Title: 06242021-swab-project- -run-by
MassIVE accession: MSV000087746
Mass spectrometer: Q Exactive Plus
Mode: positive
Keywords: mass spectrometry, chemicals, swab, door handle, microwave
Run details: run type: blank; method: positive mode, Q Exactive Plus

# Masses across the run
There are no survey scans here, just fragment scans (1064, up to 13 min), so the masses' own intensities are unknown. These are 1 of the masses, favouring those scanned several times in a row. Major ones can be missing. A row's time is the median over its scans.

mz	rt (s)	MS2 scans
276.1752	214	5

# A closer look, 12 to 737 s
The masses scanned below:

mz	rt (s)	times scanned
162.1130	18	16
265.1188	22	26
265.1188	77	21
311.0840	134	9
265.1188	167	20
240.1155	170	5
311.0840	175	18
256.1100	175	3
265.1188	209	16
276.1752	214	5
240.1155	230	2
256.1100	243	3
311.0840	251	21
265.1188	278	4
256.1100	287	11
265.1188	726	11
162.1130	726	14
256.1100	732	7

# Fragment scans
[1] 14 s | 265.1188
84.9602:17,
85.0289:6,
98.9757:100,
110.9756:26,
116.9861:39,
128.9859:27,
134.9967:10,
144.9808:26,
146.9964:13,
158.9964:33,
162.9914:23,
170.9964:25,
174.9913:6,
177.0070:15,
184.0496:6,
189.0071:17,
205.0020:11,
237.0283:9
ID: Likely calcium adduct ion: CaC7H21N4O4+.

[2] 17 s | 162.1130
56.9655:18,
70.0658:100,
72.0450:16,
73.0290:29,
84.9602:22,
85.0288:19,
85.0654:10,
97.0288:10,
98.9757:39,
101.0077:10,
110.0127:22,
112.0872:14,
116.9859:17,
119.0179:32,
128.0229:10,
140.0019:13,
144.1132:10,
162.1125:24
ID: The ion is C7H16NO3+.

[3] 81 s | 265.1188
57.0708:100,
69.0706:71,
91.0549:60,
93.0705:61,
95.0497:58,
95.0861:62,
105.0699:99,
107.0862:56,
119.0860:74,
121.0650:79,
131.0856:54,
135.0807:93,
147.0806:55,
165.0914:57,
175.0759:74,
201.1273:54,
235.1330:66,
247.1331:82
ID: The ion is C13H17N2O4+. This scan alone may not settle the call.
Peak formulas, by exact mass: 175.0759 C11H11O2+; 165.0914 C10H13O2+; 147.0806 C10H11O+; 135.0807 C9H11O+; 131.0856 C10H11+; 121.0650 C8H9O+; 119.0860 C9H11+; 107.0862 C8H11+; 105.0699 C8H9+; 95.0861 C7H11+; 95.0497 C6H7O+; 93.0705 C7H9+; 91.0549 C7H7+; 69.0706 C5H9+; 57.0708 C4H9+

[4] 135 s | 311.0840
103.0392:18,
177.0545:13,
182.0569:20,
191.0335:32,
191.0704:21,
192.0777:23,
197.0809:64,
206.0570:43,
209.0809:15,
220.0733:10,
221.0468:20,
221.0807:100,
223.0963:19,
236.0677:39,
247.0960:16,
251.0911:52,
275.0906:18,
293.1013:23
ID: Likely calcium adduct ion: CaC16H17NO3+. This scan alone may not settle the call.

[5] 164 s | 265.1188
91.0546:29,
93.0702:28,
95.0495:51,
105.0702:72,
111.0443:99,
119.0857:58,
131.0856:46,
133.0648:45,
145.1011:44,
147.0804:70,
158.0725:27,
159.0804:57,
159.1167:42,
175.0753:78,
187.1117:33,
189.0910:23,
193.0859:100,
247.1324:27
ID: The ion is C13H17N2O4+. This scan alone may not settle the call.
Peak formulas, by exact mass: 193.0859 C11H13O3+; 189.0910 C12H13O2+; 175.0753 C11H11O2+; 159.1167 C12H15+; 159.0804 C11H11O+; 158.0725 C11H10O+•; 147.0804 C10H11O+; 145.1011 C11H13+; 133.0648 C9H9O+; 131.0856 C10H11+; 119.0857 C9H11+; 111.0443 C6H7O2+; 105.0702 C8H9+; 95.0495 C6H7O+; 93.0702 C7H9+; 91.0546 C7H7+

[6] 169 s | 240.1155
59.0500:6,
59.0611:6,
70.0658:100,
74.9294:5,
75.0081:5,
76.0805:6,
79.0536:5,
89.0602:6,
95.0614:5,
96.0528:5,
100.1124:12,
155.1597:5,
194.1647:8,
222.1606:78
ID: Low-mass fragments fit 100.1124 C6H14N+. No formula scored well. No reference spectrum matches.

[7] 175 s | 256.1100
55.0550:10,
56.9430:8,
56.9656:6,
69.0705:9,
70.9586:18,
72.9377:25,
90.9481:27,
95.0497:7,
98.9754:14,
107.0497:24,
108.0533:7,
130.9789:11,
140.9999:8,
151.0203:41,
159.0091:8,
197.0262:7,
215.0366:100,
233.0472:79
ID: Likely iron adduct ion: FeC10H25O2Na+.

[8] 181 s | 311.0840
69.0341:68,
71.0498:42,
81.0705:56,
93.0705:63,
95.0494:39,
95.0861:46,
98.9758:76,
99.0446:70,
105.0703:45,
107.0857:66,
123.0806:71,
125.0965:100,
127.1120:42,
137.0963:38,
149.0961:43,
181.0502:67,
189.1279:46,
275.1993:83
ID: Low-mass fragments fit 107.0857 C8H11+, 105.0703 C8H9+, 99.0446 C5H7O2+, 95.0861 C7H11+, 95.0494 C6H7O+. No formula scored well. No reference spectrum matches.

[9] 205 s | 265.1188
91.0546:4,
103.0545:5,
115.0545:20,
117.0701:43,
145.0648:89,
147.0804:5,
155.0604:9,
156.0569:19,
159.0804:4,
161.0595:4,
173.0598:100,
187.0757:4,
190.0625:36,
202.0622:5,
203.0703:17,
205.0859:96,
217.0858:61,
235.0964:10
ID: C13H17N2O4+; most likely C13H16N2O4 as [M+H]+. No structure assigned.
Peak formulas, by exact mass: 205.0859 C12H13O3+; 203.0703 C12H11O3+; 190.0625 C11H10O3+•; 173.0598 C11H9O2+; 159.0804 C11H11O+; 156.0569 C11H8O+•; 155.0604 C10H7N2+; 147.0804 C10H11O+; 145.0648 C10H9O+; 117.0701 C9H9+; 115.0545 C9H7+; 103.0545 C8H7+; 91.0546 C7H7+

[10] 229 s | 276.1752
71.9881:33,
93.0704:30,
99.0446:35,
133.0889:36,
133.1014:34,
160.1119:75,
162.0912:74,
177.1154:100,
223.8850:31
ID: The ion is C20H22N+. This scan alone may not settle the call.

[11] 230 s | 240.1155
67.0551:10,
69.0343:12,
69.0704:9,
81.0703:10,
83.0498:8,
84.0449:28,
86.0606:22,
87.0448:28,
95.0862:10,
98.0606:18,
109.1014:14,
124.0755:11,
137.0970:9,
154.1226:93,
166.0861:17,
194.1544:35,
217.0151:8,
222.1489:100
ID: Low-mass fragments fit 154.1226 C9H16NO+, 124.0755 C7H10NO+, 109.1014 C8H13+, 84.0449 C4H6NO+, 81.0703 C6H9+, 69.0704 C5H9+. No formula scored well. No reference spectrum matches.

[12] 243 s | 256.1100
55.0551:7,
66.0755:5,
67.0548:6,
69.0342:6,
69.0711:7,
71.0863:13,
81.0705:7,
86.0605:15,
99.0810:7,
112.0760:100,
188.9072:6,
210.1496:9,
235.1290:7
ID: Low-mass fragments fit 112.0760 C6H10NO+, 99.0810 C6H11O+, 86.0605 C4H8NO+. Formula candidates: C13H19ClNO2+, score 0.18. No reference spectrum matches.

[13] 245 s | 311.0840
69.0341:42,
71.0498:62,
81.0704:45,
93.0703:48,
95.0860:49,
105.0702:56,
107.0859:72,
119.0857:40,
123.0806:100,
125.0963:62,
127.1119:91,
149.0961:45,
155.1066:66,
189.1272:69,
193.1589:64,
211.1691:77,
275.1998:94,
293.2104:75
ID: Low-mass fragments fit 119.0857 C9H11+, 107.0859 C8H11+, 105.0702 C8H9+, 95.0860 C7H11+, 93.0703 C7H9+. No formula scored well. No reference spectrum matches.

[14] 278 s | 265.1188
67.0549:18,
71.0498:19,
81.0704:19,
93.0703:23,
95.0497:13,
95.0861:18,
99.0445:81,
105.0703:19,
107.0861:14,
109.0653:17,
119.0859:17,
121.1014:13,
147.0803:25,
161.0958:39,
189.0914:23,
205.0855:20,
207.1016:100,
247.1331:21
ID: C13H17N2O4+; most likely C13H16N2O4 as [M+H]+. No structure assigned. This scan alone may not settle the call.
Peak formulas, by exact mass: 207.1016 C12H15O3+; 205.0855 C12H13O3+; 189.0914 C12H13O2+; 161.0958 C11H13O+; 147.0803 C10H11O+; 121.1014 C9H13+; 119.0859 C9H11+; 109.0653 C7H9O+; 107.0861 C8H11+; 105.0703 C8H9+; 99.0445 C5H7O2+; 95.0861 C7H11+; 95.0497 C6H7O+; 93.0703 C7H9+; 81.0704 C6H9+; 71.0498 C4H7O+; 67.0549 C5H7+

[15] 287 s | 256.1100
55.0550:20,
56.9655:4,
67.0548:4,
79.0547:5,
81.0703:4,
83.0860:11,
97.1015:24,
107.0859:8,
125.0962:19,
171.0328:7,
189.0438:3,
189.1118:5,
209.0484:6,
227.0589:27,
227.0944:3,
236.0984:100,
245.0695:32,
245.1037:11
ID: Low-mass fragments fit 125.0962 C8H13O+, 107.0859 C8H11+, 97.1015 C7H13+, 83.0860 C6H11+, 79.0547 C6H7+. No formula scored well. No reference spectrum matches.

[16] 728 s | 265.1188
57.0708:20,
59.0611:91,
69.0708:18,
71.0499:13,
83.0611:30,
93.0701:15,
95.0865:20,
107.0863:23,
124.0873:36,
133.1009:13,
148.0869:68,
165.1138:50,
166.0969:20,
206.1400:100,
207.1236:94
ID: Ion formula probably C13H17N2O4+. This spectrum alone may not be enough to confirm it.

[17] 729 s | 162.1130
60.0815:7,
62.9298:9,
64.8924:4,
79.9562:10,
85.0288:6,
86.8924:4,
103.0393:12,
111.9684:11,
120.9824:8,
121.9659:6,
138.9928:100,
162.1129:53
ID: The ion is C7H16NO3+. This scan alone may not settle the call.

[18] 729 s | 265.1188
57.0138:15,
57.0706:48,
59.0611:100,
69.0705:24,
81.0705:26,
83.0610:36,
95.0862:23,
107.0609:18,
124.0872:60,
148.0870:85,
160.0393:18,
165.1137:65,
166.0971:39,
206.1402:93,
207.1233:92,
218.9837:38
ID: Ion formula probably C13H17N2O4+. This spectrum alone may not be enough to confirm it.

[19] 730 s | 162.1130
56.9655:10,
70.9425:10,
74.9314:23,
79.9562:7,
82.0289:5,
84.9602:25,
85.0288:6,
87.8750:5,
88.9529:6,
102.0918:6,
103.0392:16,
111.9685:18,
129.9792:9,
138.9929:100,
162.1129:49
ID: The ion is C7H16NO3+. This scan alone may not settle the call.

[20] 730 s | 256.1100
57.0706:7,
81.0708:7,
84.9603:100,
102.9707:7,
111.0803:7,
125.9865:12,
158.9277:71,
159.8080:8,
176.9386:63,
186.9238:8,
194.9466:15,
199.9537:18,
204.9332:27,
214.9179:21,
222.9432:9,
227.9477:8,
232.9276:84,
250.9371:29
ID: Reads as inorganic or metal-containing ion.

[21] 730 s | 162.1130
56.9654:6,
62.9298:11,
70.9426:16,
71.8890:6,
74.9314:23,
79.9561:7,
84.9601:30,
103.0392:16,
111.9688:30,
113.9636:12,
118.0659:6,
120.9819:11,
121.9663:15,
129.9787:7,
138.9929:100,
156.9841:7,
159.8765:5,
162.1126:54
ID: The ion is C7H16NO3+. This scan alone may not settle the call. Much of the strong signal is not assigned to this ion.

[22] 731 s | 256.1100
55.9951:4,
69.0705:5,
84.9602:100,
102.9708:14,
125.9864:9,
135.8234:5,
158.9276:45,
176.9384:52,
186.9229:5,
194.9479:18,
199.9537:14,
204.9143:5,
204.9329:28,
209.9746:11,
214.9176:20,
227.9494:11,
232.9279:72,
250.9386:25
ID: Reads as inorganic or metal-containing ion.

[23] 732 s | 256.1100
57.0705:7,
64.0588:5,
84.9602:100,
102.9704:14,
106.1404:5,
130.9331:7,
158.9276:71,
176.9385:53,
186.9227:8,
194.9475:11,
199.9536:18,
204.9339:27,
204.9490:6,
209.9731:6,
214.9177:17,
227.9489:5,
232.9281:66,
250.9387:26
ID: Reads as inorganic or metal-containing ion.

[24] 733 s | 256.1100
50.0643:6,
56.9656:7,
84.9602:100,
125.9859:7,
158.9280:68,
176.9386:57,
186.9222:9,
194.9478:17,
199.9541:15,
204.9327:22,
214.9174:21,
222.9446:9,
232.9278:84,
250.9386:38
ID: Reads as inorganic or metal-containing ion.

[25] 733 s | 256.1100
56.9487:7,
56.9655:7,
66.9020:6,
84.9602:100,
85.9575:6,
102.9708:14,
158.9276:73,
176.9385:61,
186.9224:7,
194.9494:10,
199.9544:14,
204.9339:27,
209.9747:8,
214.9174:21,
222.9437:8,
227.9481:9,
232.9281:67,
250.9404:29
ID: Reads as inorganic or metal-containing ion.

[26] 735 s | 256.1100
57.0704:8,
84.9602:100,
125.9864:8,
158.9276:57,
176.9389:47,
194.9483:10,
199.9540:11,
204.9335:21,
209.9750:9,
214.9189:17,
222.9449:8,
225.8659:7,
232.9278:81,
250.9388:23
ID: Reads as inorganic or metal-containing ion.

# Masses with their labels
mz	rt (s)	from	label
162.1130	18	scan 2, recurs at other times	probably C7H16NO3+ (perhaps background, or a peak's tail)
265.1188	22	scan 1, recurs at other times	probably a calcium adduct ion (perhaps background, or a peak's tail)
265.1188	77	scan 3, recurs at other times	probably C13H17N2O4+ (perhaps background, or a peak's tail)
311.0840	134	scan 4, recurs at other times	probably a calcium adduct ion (perhaps background, or a peak's tail)
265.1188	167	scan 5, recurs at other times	probably C13H17N2O4+ (perhaps background, or a peak's tail)
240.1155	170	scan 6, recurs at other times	not assigned (perhaps background, or a peak's tail)
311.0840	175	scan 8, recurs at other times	not assigned (perhaps background, or a peak's tail)
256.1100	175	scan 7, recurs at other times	probably an iron adduct ion (perhaps background, or a peak's tail)
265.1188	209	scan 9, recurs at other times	probably C13H16N2O4 [M+H]+ (perhaps background, or a peak's tail)
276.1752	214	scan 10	probably C20H22N+
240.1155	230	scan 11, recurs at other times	not assigned (perhaps background, or a peak's tail)
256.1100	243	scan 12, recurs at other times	not assigned (perhaps background, or a peak's tail)
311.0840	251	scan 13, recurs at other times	not assigned (perhaps background, or a peak's tail)
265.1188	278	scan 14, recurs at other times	probably C13H16N2O4 [M+H]+ (perhaps background, or a peak's tail)
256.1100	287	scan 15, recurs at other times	not assigned (perhaps background, or a peak's tail)
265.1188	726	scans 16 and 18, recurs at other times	tentatively C13H17N2O4+ (perhaps background, or a peak's tail)
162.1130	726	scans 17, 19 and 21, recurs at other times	probably C7H16NO3+ (perhaps background, or a peak's tail)
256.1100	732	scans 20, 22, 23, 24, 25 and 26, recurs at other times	probably an inorganic or metal-containing ion (perhaps background, or a peak's tail)